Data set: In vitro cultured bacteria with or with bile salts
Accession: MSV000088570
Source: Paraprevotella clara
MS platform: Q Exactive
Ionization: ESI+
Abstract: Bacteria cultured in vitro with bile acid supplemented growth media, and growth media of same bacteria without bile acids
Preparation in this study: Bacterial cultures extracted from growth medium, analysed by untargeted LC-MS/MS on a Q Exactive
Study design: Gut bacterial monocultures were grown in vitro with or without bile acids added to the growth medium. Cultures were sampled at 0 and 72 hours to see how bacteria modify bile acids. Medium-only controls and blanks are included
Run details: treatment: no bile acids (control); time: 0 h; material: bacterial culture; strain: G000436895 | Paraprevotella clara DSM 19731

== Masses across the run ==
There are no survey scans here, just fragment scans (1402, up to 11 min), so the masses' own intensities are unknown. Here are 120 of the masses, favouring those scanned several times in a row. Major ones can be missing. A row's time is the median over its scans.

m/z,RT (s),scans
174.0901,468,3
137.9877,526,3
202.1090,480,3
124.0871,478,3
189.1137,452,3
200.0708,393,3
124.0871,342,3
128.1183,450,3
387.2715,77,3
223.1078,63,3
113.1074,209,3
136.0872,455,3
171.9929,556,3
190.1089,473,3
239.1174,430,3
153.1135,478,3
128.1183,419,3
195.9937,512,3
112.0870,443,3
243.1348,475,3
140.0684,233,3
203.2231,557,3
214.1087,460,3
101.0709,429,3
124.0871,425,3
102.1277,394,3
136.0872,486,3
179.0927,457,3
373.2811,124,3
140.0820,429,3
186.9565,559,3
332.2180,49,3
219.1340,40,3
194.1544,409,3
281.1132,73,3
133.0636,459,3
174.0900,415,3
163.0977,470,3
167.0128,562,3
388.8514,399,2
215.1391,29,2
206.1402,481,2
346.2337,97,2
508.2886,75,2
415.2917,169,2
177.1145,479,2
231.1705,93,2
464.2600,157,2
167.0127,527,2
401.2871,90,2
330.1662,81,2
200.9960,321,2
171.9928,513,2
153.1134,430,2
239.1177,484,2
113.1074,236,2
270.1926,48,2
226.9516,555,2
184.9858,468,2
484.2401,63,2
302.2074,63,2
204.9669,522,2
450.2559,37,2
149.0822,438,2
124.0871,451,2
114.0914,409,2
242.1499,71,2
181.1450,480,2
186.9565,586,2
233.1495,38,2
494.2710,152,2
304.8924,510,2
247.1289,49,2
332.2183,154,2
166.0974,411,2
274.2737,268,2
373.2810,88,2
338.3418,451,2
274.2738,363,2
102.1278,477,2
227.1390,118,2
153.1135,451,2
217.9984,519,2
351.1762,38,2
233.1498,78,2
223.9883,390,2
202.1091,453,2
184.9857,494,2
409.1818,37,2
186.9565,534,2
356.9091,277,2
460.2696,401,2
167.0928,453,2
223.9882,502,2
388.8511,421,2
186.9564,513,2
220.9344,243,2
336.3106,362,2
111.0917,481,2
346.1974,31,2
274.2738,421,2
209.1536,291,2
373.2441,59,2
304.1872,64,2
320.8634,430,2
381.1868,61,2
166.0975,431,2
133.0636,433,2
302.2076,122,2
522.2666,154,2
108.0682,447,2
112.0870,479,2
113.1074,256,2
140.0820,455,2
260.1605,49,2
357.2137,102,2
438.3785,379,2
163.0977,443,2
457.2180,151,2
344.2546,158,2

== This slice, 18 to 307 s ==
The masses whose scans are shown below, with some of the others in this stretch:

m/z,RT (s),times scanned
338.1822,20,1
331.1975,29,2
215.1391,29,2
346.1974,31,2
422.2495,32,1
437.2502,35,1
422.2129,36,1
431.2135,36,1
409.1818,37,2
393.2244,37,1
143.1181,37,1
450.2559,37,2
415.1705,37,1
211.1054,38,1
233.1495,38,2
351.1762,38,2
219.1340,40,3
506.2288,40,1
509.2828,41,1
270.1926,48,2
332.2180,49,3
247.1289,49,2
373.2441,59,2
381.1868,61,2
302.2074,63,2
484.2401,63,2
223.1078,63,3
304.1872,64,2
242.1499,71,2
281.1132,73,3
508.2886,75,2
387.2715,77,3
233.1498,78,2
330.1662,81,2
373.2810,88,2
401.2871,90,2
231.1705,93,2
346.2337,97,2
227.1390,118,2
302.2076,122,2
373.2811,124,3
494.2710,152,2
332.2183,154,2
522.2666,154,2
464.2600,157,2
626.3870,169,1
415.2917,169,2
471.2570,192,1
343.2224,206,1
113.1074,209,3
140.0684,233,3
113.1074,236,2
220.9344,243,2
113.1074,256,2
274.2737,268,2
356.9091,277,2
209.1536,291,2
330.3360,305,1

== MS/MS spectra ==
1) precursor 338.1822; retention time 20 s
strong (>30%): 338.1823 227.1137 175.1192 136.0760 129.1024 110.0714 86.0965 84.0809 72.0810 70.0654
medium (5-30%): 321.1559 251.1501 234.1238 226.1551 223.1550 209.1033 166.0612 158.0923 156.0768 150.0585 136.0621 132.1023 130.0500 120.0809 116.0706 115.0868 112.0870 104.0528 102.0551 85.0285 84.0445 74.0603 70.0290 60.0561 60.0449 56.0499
[M+H]+ of C15H23N5O4; a weak lead is Kyotorphin, N=C(N)NCCCC(NC(=O)C(N)Cc1ccc(O)cc1)C(=O)O or something close to it. Confidence 0.50.
Peak formulas, by exact mass: 56.0499 C3H6N+ | 60.0449 C2H6NO+ | 70.0290 C3H4NO+ | 70.0654 C4H8N+ | 72.0810 C4H10N+ | 74.0603 C3H8NO+ | 84.0445 C4H6NO+ | 84.0809 C5H10N+ | 85.0285 C4H5O2+ | 86.0965 C5H12N+ | 102.0551 C4H8NO2+ | 110.0714 C5H8N3+ | 112.0870 C5H10N3+ | 115.0868 C5H11N2O+ | 116.0706 C5H10NO2+ | 120.0809 C8H10N+ | 129.1024 C6H13N2O+ | 130.0500 C5H8NO3+ | 132.1023 C6H14NO2+ | 136.0621 C5H6N5+ | 136.0760 C8H10NO+ | 156.0768 C6H10N3O2+ | 158.0923 C6H12N3O2+ | 166.0612 C7H8N3O2+ | 175.1192 C6H15N4O2+ | 209.1033 C9H13N4O2+ | 223.1550 C11H19N4O+ | 226.1551 C11H20N3O2+ | 227.1137 C9H15N4O3+ | 234.1238 C12H16N3O2+ | 251.1501 C12H19N4O2+ | 321.1559 C15H21N4O4+ | 338.1823 precursor
Chance of each structure for C15H23N5O4 [M+H]+: Kyotorphin, N=C(N)NCCCC(NC(=O)C(N)Cc1ccc(O)cc1)C(=O)O (0.34) | Arginyltyrosine, N=C(N)NCCCC(N)C(=O)NC(Cc1ccc(O)cc1)C(=O)O (0.26) | none of these (0.40)

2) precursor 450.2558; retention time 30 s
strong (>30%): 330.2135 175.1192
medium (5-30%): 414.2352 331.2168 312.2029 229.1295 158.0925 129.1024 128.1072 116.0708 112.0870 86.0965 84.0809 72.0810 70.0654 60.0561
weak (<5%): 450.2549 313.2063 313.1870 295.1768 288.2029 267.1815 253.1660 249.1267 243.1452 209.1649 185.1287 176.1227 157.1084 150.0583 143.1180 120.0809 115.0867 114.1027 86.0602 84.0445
Likely formula C18H35N5O8 ([M+H]+, ion C18H36N5O8+). Confidence 0.77.
Peak formulas, by exact mass: 70.0654 C4H8N+ | 72.0810 C4H10N+ | 84.0809 C5H10N+ | 86.0965 C5H12N+ | 112.0870 C5H10N3+ | 115.0867 C5H11N2O+ | 116.0708 C5H10NO2+ | 128.1072 C7H14NO+ | 129.1024 C6H13N2O+ | 158.0925 C6H12N3O2+ | 175.1192 C6H15N4O2+ | 185.1287 C9H17N2O2+ | 229.1295 C9H17N4O3+ | 288.2029 C12H26N5O3+ | 330.2135 C14H28N5O4+ | 414.2352 C18H32N5O6+ | 450.2549 precursor

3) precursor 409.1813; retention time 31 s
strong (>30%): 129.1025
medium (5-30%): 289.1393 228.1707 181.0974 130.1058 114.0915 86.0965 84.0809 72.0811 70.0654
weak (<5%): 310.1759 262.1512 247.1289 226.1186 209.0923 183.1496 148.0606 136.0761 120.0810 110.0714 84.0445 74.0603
Likely formula C16H28N2O10 ([M+H]+, ion C16H29N2O10+). This scan alone may not settle the call. Confidence 0.70.
Peak formulas, by exact mass: 70.0654 C4H8N+ | 72.0811 C4H10N+ | 84.0809 C5H10N+ | 86.0965 C5H12N+ | 114.0915 C6H12NO+ | 129.1025 C6H13N2O+ | 148.0606 C5H10NO4+ | 181.0974 C9H13N2O2+ | 289.1393 C12H21N2O6+

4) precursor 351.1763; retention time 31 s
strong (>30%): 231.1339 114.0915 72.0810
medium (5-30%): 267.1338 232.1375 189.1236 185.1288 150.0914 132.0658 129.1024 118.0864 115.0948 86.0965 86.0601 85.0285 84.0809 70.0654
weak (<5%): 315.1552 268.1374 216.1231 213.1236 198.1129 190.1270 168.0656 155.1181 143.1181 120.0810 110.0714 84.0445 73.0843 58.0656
Likely formula C14H26N2O8 ([M+H]+, ion C14H27N2O8+). Confidence 0.81.
Peak formulas, by exact mass: 70.0654 C4H8N+ | 72.0810 C4H10N+ | 84.0809 C5H10N+ | 85.0285 C4H5O2+ | 86.0601 C4H8NO+ | 86.0965 C5H12N+ | 114.0915 C6H12NO+ | 118.0864 C5H12NO2+ | 129.1024 C6H13N2O+ | 132.0658 C5H10NO3+ | 150.0914 C9H12NO+ | 185.1288 C9H17N2O2+ | 189.1236 C8H17N2O3+ | 213.1236 C10H17N2O3+ | 216.1231 C10H18NO4+ | 231.1339 C10H19N2O4+ | 267.1338 C13H19N2O4+
Chance of each structure for C14H26N2O8 [M+H]+: CC(NC(=O)C(NC1OC(CO)C(O)C(O)C1O)C(C)C)C(=O)O (in silico) (0.10) | none of these (0.90)

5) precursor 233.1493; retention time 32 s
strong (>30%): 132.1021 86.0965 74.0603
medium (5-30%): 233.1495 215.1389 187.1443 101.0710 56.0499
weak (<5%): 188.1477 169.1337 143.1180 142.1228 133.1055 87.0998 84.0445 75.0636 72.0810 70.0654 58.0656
Likely formula C10H20N2O4 ([M+H]+, ion C10H21N2O4+). Confidence 0.98. Class: Carboxylic acids and derivatives.
Peak formulas, by exact mass: 56.0499 C3H6N+ | 74.0603 C3H8NO+ | 86.0965 C5H12N+ | 101.0710 C4H9N2O+ | 132.1021 C6H14NO2+ | 187.1443 C9H19N2O2+ | 215.1389 C10H19N2O3+ | 233.1495 precursor

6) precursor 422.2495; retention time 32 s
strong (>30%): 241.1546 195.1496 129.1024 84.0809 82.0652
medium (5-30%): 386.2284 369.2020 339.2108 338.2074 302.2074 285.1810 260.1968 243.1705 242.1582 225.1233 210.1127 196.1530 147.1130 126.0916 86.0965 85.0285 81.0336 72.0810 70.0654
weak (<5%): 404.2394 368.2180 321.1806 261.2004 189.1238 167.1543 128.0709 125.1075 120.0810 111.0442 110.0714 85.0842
Likely formula C18H35N3O8 ([M+H]+, ion C18H36N3O8+). Confidence 0.81. Class: Carboxylic acids and derivatives.
Peak formulas, by exact mass: 70.0654 C4H8N+ | 72.0810 C4H10N+ | 81.0336 C5H5O+ | 82.0652 C5H8N+ | 84.0809 C5H10N+ | 85.0285 C4H5O2+ | 86.0965 C5H12N+ | 110.0714 C5H8N3+ | 111.0442 C6H7O2+ | 120.0810 C8H10N+ | 125.1075 C7H13N2+ | 126.0916 C7H12NO+ | 128.0709 C6H10NO2+ | 129.1024 C6H13N2O+ | 147.1130 C6H15N2O2+ | 167.1543 C10H19N2+ | 195.1496 C11H19N2O+ | 210.1127 C11H16NO3+ | 225.1233 C11H17N2O3+ | 241.1546 C12H21N2O3+ | 243.1705 C12H23N2O3+ | 260.1968 C12H26N3O3+ | 285.1810 C14H25N2O4+ | 302.2074 C14H28N3O4+ | 338.2074 C17H28N3O4+ | 368.2180 C18H30N3O5+ | 369.2020 C18H29N2O6+ | 386.2284 C18H32N3O6+ | 404.2394 C18H34N3O7+

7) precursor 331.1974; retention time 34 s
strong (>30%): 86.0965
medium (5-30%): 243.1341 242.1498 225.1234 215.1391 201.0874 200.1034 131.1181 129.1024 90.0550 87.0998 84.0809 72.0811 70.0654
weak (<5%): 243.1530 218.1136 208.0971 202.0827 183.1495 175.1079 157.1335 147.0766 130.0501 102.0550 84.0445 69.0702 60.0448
[M+H]+ of C14H26N4O5; a weak lead is Leu-Gln-Ala, CC(C)CC(N)C(=O)NC(CCC(N)=O)C(=O)NC(C)C(=O)O or something close to it. Confidence 0.51.
Peak formulas, by exact mass: 60.0448 C2H6NO+ | 70.0654 C4H8N+ | 72.0811 C4H10N+ | 84.0445 C4H6NO+ | 84.0809 C5H10N+ | 86.0965 C5H12N+ | 90.0550 C3H8NO2+ | 129.1024 C6H13N2O+ | 131.1181 C6H15N2O+ | 200.1034 C8H14N3O3+ | 201.0874 C8H13N2O4+ | 215.1391 C10H19N2O3+ | 225.1234 C11H17N2O3+ | 242.1498 C11H20N3O3+ | 243.1341 C11H19N2O4+

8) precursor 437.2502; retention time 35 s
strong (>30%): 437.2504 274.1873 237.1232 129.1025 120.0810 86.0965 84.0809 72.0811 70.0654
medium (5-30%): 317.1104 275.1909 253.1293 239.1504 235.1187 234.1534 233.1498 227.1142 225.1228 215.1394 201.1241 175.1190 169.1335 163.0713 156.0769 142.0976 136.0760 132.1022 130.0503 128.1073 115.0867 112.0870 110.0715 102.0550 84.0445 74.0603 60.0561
[M+H]+ of C20H32N6O5; a weak lead is Val-Arg-Tyr, CC(C)C(N)C(=O)NC(CCCN=C(N)N)C(=O)NC(Cc1ccc(O)cc1)C(=O)O or something close to it. Confidence 0.51.
Peak formulas, by exact mass: 70.0654 C4H8N+ | 72.0811 C4H10N+ | 74.0603 C3H8NO+ | 84.0445 C4H6NO+ | 84.0809 C5H10N+ | 86.0965 C5H12N+ | 102.0550 C4H8NO2+ | 110.0715 C5H8N3+ | 112.0870 C5H10N3+ | 115.0867 C5H11N2O+ | 120.0810 C8H10N+ | 128.1073 C7H14NO+ | 129.1025 C6H13N2O+ | 130.0503 C5H8NO3+ | 132.1022 C6H14NO2+ | 136.0760 C8H10NO+ | 142.0976 C6H12N3O+ | 156.0769 C6H10N3O2+ | 163.0713 C5H11N2O4+ | 169.1335 C9H17N2O+ | 175.1190 C6H15N4O2+ | 201.1241 C9H17N2O3+ | 215.1394 C10H19N2O3+ | 225.1228 C11H17N2O3+ | 227.1142 C9H15N4O3+ | 233.1498 C10H21N2O4+ | 235.1187 C11H15N4O2+ | 237.1232 C12H17N2O3+ | 239.1504 C11H19N4O2+ | 253.1293 C11H17N4O3+ | 274.1873 C11H24N5O3+ | 437.2504 precursor
Chance of each structure for C20H32N6O5 [M+H]+: Val-Arg-Tyr, CC(C)C(N)C(=O)NC(CCCN=C(N)N)C(=O)NC(Cc1ccc(O)cc1)C(=O)O (0.38) | none of these (0.62)

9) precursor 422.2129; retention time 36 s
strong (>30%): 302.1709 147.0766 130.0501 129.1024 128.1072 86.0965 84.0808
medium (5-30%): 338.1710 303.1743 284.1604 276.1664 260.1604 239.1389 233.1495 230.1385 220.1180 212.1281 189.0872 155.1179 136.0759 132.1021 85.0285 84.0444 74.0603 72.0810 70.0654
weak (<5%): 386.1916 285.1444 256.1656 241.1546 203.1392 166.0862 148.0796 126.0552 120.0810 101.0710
Likely formula C17H31N3O9 ([M+H]+, ion C17H32N3O9+). Confidence 0.78.
Peak formulas, by exact mass: 70.0654 C4H8N+ | 72.0810 C4H10N+ | 74.0603 C3H8NO+ | 84.0444 C4H6NO+ | 84.0808 C5H10N+ | 85.0285 C4H5O2+ | 86.0965 C5H12N+ | 101.0710 C4H9N2O+ | 120.0810 C8H10N+ | 128.1072 C7H14NO+ | 129.1024 C6H13N2O+ | 130.0501 C5H8NO3+ | 132.1021 C6H14NO2+ | 136.0759 C8H10NO+ | 147.0766 C5H11N2O3+ | 155.1179 C8H15N2O+ | 166.0862 C9H12NO2+ | 189.0872 C7H13N2O4+ | 212.1281 C11H18NO3+ | 220.1180 C9H18NO5+ | 230.1385 C11H20NO4+ | 233.1495 C10H21N2O4+ | 239.1389 C12H19N2O3+ | 241.1546 C12H21N2O3+ | 256.1656 C12H22N3O3+ | 260.1604 C11H22N3O4+ | 284.1604 C13H22N3O4+ | 285.1444 C13H21N2O5+ | 302.1709 C13H24N3O5+ | 338.1710 C16H24N3O5+ | 386.1916 C17H28N3O7+

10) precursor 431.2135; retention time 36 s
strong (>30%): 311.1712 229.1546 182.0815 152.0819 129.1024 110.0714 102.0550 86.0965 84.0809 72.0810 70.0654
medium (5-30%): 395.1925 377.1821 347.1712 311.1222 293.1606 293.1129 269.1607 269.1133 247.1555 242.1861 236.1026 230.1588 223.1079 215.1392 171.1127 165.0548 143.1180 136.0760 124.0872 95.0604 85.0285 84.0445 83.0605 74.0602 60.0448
Likely formula C18H30N4O8 ([M+H]+, ion C18H31N4O8+). Confidence 0.74.
Peak formulas, by exact mass: 60.0448 C2H6NO+ | 70.0654 C4H8N+ | 72.0810 C4H10N+ | 74.0602 C3H8NO+ | 83.0605 C4H7N2+ | 84.0445 C4H6NO+ | 84.0809 C5H10N+ | 85.0285 C4H5O2+ | 86.0965 C5H12N+ | 95.0604 C5H7N2+ | 102.0550 C4H8NO2+ | 110.0714 C5H8N3+ | 124.0872 C6H10N3+ | 129.1024 C6H13N2O+ | 136.0760 C8H10NO+ | 143.1180 C7H15N2O+ | 152.0819 C7H10N3O+ | 165.0548 C9H9O3+ | 171.1127 C8H15N2O2+ | 182.0815 C9H12NO3+ | 215.1392 C10H19N2O3+ | 223.1079 C11H15N2O3+ | 229.1546 C11H21N2O3+ | 236.1026 C11H14N3O3+ | 242.1861 C12H24N3O2+ | 247.1555 C13H19N4O+ | 269.1133 C12H17N2O5+ | 269.1607 C12H21N4O3+ | 377.1821 C18H25N4O5+ | 395.1925 C18H27N4O6+
Chance of each structure for C18H30N4O8 [M+H]+: CC(C)CC(NC(=O)C(Cc1c[nH]cn1)NCC1(O)OC(CO)C(O)C1O)C(=O)O (in silico) (0.06) | CC(C)CC(NC(=O)C(Cc1cnc[nH]1)NC1OC(CO)C(O)C(O)C1O)C(=O)O (0.05) | CCC(C)C(NC(=O)C(Cc1c[nH]cn1)NCC1(O)OC(CO)C(O)C1O)C(=O)O (in silico) (0.03) | none of these (0.86)

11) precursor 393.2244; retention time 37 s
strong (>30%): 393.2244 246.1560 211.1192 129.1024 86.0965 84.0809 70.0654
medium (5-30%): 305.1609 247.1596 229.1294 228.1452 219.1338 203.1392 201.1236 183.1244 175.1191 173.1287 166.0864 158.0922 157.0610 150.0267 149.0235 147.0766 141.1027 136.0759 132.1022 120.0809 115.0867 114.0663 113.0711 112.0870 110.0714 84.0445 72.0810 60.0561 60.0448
[M+H]+ of C18H28N6O4; a weak lead is Ala-Arg-Phe, CC(N)C(=O)NC(CCCN=C(N)N)C(=O)NC(Cc1ccccc1)C(=O)O or something close to it. Confidence 0.52. Class: Polypeptides.
Peak formulas, by exact mass: 60.0448 C2H6NO+ | 70.0654 C4H8N+ | 72.0810 C4H10N+ | 84.0445 C4H6NO+ | 84.0809 C5H10N+ | 86.0965 C5H12N+ | 110.0714 C5H8N3+ | 112.0870 C5H10N3+ | 113.0711 C5H9N2O+ | 114.0663 C4H8N3O+ | 115.0867 C5H11N2O+ | 120.0809 C8H10N+ | 129.1024 C6H13N2O+ | 132.1022 C6H14NO2+ | 136.0759 C8H10NO+ | 141.1027 C7H13N2O+ | 147.0766 C5H11N2O3+ | 149.0235 C8H5O3+ | 157.0610 C6H9N2O3+ | 158.0922 C6H12N3O2+ | 166.0864 C9H12NO2+ | 173.1287 C8H17N2O2+ | 175.1191 C6H15N4O2+ | 183.1244 C8H15N4O+ | 201.1236 C9H17N2O3+ | 203.1392 C9H19N2O3+ | 211.1192 C9H15N4O2+ | 219.1338 C9H19N2O4+ | 228.1452 C9H18N5O2+ | 229.1294 C9H17N4O3+ | 246.1560 C9H20N5O3+ | 305.1609 C15H21N4O3+ | 393.2244 precursor
Chance of each structure for C18H28N6O4 [M+H]+: Ala-Arg-Phe, CC(N)C(=O)NC(CCCN=C(N)N)C(=O)NC(Cc1ccccc1)C(=O)O (0.18) | Phe-Ala-Arg, CC(NC(=O)C(N)Cc1ccccc1)C(=O)NC(CCCNC(=N)N)C(=O)O (0.12) | none of these (0.70)

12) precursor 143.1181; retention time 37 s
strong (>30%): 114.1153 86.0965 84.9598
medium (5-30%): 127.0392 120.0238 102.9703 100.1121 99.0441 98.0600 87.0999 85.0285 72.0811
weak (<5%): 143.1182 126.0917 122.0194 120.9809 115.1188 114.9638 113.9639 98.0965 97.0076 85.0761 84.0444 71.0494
Tentative composition C7H15N2O+. This scan alone may not settle the call. Confidence 0.80.
Peak formulas, by exact mass: 72.0811 C4H10N+ | 86.0965 C5H12N+ | 98.0600 C5H8NO+ | 100.1121 C6H14N+ | 143.1182 precursor

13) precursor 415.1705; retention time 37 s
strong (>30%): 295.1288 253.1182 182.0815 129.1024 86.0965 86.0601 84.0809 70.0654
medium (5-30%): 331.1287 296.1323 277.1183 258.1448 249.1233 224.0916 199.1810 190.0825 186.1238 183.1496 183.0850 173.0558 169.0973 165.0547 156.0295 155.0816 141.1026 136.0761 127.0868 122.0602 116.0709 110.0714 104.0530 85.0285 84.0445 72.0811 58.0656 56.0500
Likely formula C18H26N2O9 ([M+H]+, ion C18H27N2O9+). Confidence 0.78.
Peak formulas, by exact mass: 56.0500 C3H6N+ | 58.0656 C3H8N+ | 70.0654 C4H8N+ | 72.0811 C4H10N+ | 84.0445 C4H6NO+ | 84.0809 C5H10N+ | 85.0285 C4H5O2+ | 86.0601 C4H8NO+ | 86.0965 C5H12N+ | 116.0709 C5H10NO2+ | 122.0602 C7H8NO+ | 127.0868 C6H11N2O+ | 129.1024 C6H13N2O+ | 136.0761 C8H10NO+ | 141.1026 C7H13N2O+ | 155.0816 C7H11N2O2+ | 156.0295 C6H6NO4+ | 165.0547 C9H9O3+ | 169.0973 C8H13N2O2+ | 173.0558 C6H9N2O4+ | 182.0815 C9H12NO3+ | 183.1496 C10H19N2O+ | 199.1810 C11H23N2O+ | 224.0916 C11H14NO4+ | 249.1233 C13H17N2O3+ | 253.1182 C12H17N2O4+ | 277.1183 C14H17N2O4+ | 295.1288 C14H19N2O5+ | 331.1287 C17H19N2O5+
Chance of each structure for C18H26N2O9 [M+H]+: CC(NC1OC(CO)C(O)C(O)C1O)C(=O)NC(Cc1ccc(O)cc1)C(=O)O (in silico) (0.13) | none of these (0.87)

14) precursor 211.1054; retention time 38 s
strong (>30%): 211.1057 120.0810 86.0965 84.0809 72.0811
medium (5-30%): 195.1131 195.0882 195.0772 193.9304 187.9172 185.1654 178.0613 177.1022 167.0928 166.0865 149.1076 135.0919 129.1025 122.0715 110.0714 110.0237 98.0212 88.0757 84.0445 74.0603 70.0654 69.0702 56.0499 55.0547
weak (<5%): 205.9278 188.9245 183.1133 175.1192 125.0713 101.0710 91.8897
Likely formula C8H16N2O3 ([M+Na]+, ion C8H16N2NaO3+). Confidence 0.81. Class: Carboxylic acids and derivatives.
Peak formulas, by exact mass: 55.0547 C4H7+ | 56.0499 C3H6N+ | 69.0702 C5H9+ | 70.0654 C4H8N+ | 72.0811 C4H10N+ | 74.0603 C3H8NO+ | 84.0445 C4H6NO+ | 84.0809 C5H10N+ | 86.0965 C5H12N+ | 88.0757 C4H10NO+ | 98.0212 C2H5NNaO2+ | 101.0710 C4H9N2O+ | 110.0237 C5H4NO2+ | 120.0810 C8H10N+ | 125.0713 C6H9N2O+ | 129.1025 C6H13N2O+ | 135.0919 C8H11N2+ | 211.1057 precursor

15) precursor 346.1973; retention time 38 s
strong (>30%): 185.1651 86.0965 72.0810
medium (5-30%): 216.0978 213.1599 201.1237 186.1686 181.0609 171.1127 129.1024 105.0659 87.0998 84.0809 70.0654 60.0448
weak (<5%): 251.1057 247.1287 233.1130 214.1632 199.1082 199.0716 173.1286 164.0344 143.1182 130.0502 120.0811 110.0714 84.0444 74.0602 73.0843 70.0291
Likely formula C15H27N3O6 ([M+H]+, ion C15H28N3O6+). Confidence 0.99. Class: Polypeptides.
Peak formulas, by exact mass: 60.0448 C2H6NO+ | 70.0654 C4H8N+ | 72.0810 C4H10N+ | 84.0444 C4H6NO+ | 84.0809 C5H10N+ | 86.0965 C5H12N+ | 105.0659 C3H9N2O2+ | 129.1024 C6H13N2O+ | 143.1182 C7H15N2O+ | 171.1127 C8H15N2O2+ | 181.0609 C8H9N2O3+ | 185.1651 C10H21N2O+ | 201.1237 C9H17N2O3+ | 213.1599 C11H21N2O2+ | 216.0978 C8H14N3O4+
Chance of each structure for C15H27N3O6 [M+H]+: Val-Leu-Asp, CC(C)CC(NC(=O)C(N)C(C)C)C(=O)NC(CC(=O)O)C(=O)O (0.11) | Val-Ile-Asp, CCC(C)C(NC(=O)C(N)C(C)C)C(=O)NC(CC(=O)O)C(=O)O (0.05) | Leu-Val-Asp, CC(C)CC(N)C(=O)NC(C(=O)NC(CC(=O)O)C(=O)O)C(C)C (0.03) | none of these (0.81)

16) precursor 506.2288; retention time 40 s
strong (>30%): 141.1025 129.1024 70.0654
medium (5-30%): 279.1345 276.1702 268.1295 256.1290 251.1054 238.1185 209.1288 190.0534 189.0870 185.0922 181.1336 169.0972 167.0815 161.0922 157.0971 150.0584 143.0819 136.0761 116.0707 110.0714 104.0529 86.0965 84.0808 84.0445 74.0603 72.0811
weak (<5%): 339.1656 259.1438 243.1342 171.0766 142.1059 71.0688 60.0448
Likely formula C20H35N5O8S ([M+H]+, ion C20H36N5O8S+). Confidence 0.87.
Peak formulas, by exact mass: 60.0448 C2H6NO+ | 70.0654 C4H8N+ | 72.0811 C4H10N+ | 74.0603 C3H8NO+ | 84.0445 C4H6NO+ | 84.0808 C5H10N+ | 86.0965 C5H12N+ | 104.0529 C4H10NS+ | 110.0714 C5H8N3+ | 116.0707 C5H10NO2+ | 129.1024 C6H13N2O+ | 136.0761 C8H10NO+ | 141.1025 C7H13N2O+ | 143.0819 C6H11N2O2+ | 150.0584 C5H12NO2S+ | 157.0971 C7H13N2O2+ | 161.0922 C6H13N2O3+ | 167.0815 C8H11N2O2+ | 169.0972 C8H13N2O2+ | 171.0766 C7H11N2O3+ | 181.1336 C10H17N2O+ | 185.0922 C8H13N2O3+ | 189.0870 C7H13N2O4+ | 190.0534 C7H12NO3S+ | 209.1288 C11H17N2O2+ | 238.1185 C11H16N3O3+ | 243.1342 C11H19N2O4+ | 256.1290 C11H18N3O4+ | 259.1438 C15H19N2O2+ | 268.1295 C12H18N3O4+ | 276.1702 C15H22N3O2+ | 279.1345 C14H19N2O4+ | 339.1656 C15H23N4O5+
Chance of each structure for C20H35N5O8S [M+H]+: CSCCC(NC(=O)C(NC(=O)C(CO)NC(=O)C1CCCN1C(=O)C(C)N)C(C)O)C(=O)O (in silico) (0.19) | none of these (0.81)

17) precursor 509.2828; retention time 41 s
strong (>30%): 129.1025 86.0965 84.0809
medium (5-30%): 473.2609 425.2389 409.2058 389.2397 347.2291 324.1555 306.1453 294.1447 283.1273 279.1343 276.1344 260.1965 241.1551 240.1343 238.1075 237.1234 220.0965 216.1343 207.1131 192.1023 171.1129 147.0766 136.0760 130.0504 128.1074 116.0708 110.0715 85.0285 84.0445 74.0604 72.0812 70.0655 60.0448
Low-mass fragments fit 171.1129 C8H15N2O2+, 147.0766 C5H11N2O3+, 136.0760 C8H10NO+, 130.0504 C5H8NO3+, 129.1025 C6H13N2O+, 128.1074 C7H14NO+, 116.0708 C5H10NO2+, 110.0715 C5H8N3+, 86.0965 C5H12N+, 85.0285 C4H5O2+, 84.0809 C5H10N+, 84.0445 C4H6NO+, 74.0604 C3H8NO+, 72.0812 C4H10N+, 70.0655 C4H8N+, 60.0448 C2H6NO+. Commonly read as 136.0760 (tyrosine immonium), 86.0965 (leucine or isoleucine immonium), 84.0809 (lysine or pipecolate immonium), though other structures fit.

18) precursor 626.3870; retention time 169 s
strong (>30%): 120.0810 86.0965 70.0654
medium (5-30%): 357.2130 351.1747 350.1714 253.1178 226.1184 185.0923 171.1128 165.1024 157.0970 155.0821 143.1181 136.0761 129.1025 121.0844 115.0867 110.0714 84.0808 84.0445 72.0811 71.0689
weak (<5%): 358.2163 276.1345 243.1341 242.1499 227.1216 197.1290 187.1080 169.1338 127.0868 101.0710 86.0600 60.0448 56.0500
Tentative composition C29H52N7O8+. Confidence 0.53.
Peak formulas, by exact mass: 70.0654 C4H8N+ | 72.0811 C4H10N+ | 84.0445 C4H6NO+ | 84.0808 C5H10N+ | 86.0600 C4H8NO+ | 86.0965 C5H12N+ | 110.0714 C5H8N3+ | 115.0867 C5H11N2O+ | 120.0810 C8H10N+ | 129.1025 C6H13N2O+ | 136.0761 C8H10NO+ | 143.1181 C7H15N2O+ | 155.0821 C7H11N2O2+ | 157.0970 C7H13N2O2+ | 165.1024 C9H13N2O+ | 171.1128 C8H15N2O2+ | 185.0923 C8H13N2O3+ | 187.1080 C8H15N2O3+ | 197.1290 C10H17N2O2+ | 226.1184 C10H16N3O3+ | 253.1178 C12H17N2O4+ | 350.1714 C17H24N3O5+ | 357.2130 C16H29N4O5+

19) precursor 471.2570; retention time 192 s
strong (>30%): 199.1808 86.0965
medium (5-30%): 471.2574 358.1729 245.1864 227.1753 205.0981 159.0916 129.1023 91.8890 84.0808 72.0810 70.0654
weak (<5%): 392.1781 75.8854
Likely formula C23H36N4O5 ([M+Na]+, ion C23H36N4NaO5+). Confidence 0.84. Class: Polypeptides. Another ion of the same compound would help confirm this.
Peak formulas, by exact mass: 70.0654 C4H8N+ | 72.0810 C4H10N+ | 84.0808 C5H10N+ | 86.0965 C5H12N+ | 129.1023 C6H13N2O+ | 159.0916 C10H11N2+ | 199.1808 C11H23N2O+ | 227.1753 C12H23N2O2+ | 245.1864 C12H25N2O3+ | 358.1729 C17H25N3NaO4+ | 471.2574 precursor

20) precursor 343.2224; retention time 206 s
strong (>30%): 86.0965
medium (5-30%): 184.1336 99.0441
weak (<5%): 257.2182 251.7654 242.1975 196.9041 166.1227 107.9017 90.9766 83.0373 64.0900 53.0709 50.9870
Likely formula C17H30N2O5 ([M+H]+, ion C17H31N2O5+). Confidence 0.89. Class: Carboxylic acids and derivatives.
Peak formulas, by exact mass: 86.0965 C5H12N+ | 99.0441 C5H7O2+ | 166.1227 C10H16NO+ | 184.1336 C10H18NO2+

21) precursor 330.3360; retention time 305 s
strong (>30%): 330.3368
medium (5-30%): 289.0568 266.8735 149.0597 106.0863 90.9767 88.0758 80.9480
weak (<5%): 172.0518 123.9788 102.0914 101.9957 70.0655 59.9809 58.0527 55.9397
Ion formula C20H44NO2+; adduct and structure open.

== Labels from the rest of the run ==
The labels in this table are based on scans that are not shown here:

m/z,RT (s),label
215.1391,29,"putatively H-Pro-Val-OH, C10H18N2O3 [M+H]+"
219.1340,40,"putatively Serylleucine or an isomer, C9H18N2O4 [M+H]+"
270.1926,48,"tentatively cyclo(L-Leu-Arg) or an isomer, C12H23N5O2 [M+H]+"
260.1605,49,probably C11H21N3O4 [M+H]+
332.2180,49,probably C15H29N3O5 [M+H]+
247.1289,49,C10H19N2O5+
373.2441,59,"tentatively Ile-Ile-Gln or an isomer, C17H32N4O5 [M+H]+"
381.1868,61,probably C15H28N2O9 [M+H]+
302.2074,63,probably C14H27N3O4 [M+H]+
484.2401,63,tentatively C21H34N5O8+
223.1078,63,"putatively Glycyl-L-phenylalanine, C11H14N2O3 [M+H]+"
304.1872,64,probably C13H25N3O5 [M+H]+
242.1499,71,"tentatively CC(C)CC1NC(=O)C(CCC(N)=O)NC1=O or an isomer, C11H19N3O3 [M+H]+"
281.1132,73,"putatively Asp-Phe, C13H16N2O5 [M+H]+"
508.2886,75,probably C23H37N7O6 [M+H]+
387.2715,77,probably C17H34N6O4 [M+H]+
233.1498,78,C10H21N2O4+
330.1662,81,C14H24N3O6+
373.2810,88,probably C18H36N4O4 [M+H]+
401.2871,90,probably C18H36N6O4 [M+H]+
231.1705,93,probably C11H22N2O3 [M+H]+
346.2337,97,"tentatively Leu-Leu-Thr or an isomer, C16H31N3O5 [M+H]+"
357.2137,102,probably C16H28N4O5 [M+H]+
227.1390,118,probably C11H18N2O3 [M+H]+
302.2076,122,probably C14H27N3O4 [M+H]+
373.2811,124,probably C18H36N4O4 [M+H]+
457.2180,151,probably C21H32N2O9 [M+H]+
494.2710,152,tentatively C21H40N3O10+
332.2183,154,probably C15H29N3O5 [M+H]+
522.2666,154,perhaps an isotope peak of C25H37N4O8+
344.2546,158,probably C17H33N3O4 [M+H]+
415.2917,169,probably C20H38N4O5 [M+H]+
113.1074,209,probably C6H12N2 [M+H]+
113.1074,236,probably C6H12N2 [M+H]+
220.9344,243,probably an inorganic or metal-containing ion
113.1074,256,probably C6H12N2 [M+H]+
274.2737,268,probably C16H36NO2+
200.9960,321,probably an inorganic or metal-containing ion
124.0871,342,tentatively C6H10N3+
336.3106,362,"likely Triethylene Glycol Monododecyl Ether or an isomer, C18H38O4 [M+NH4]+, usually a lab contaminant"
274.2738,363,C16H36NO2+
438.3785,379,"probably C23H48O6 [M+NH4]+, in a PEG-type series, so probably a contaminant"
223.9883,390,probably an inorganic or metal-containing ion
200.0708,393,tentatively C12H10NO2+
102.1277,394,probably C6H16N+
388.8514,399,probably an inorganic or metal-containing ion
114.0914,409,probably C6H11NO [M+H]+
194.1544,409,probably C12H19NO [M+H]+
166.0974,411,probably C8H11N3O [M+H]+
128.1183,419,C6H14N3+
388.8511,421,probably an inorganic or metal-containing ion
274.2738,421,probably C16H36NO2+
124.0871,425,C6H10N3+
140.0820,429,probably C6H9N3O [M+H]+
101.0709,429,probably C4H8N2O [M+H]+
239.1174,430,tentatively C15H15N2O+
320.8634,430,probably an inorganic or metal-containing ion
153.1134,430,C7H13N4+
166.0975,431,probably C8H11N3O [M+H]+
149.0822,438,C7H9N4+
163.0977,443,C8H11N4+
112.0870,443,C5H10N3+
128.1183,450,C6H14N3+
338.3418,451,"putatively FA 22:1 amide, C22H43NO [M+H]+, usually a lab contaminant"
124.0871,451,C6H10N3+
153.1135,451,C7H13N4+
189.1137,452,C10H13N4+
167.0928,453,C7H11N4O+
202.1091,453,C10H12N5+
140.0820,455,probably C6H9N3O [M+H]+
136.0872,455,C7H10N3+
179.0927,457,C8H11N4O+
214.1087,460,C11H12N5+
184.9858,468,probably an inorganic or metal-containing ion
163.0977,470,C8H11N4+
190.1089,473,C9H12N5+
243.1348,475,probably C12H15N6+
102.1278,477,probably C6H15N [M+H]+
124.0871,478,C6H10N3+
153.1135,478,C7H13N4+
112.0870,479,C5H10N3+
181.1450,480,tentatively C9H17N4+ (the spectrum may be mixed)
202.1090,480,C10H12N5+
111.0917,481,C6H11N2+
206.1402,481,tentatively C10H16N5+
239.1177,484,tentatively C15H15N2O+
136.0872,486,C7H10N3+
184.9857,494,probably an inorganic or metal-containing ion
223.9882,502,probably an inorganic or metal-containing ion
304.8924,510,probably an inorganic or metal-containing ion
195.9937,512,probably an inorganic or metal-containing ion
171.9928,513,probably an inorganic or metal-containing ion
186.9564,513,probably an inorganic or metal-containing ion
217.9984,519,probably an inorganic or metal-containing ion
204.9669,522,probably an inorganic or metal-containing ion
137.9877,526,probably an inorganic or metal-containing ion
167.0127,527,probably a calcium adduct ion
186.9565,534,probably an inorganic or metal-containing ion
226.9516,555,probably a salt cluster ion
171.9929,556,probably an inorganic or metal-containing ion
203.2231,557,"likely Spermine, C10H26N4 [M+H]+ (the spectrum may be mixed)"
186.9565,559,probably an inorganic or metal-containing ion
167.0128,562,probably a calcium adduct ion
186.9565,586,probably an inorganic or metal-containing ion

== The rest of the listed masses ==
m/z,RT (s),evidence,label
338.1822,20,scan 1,"tentatively Kyotorphin or an isomer, C15H23N5O4 [M+H]+"
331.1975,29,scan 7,"tentatively Leu-Gln-Ala or an isomer, C14H26N4O5 [M+H]+"
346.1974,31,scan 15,probably C15H27N3O6 [M+H]+
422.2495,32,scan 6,probably C18H35N3O8 [M+H]+
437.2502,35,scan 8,"tentatively Val-Arg-Tyr or an isomer, C20H32N6O5 [M+H]+"
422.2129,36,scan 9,probably C17H31N3O9 [M+H]+
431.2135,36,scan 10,probably C18H30N4O8 [M+H]+
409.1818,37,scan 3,probably C16H28N2O10 [M+H]+
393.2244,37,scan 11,"tentatively Ala-Arg-Phe or an isomer, C18H28N6O4 [M+H]+"
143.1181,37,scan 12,tentatively C7H15N2O+
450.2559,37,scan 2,probably C18H35N5O8 [M+H]+
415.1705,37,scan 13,probably C18H26N2O9 [M+H]+
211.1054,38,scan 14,probably C8H16N2O3 [M+Na]+
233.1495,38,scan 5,probably C10H20N2O4 [M+H]+
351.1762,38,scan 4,probably C14H26N2O8 [M+H]+
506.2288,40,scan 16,probably C20H35N5O8S [M+H]+
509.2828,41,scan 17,unassigned
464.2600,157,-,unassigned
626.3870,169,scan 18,tentatively C29H52N7O8+
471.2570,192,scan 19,probably C23H36N4O5 [M+Na]+
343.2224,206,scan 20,probably C17H30N2O5 [M+H]+
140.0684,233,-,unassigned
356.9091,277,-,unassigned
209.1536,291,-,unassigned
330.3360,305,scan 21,probably C20H44NO2+
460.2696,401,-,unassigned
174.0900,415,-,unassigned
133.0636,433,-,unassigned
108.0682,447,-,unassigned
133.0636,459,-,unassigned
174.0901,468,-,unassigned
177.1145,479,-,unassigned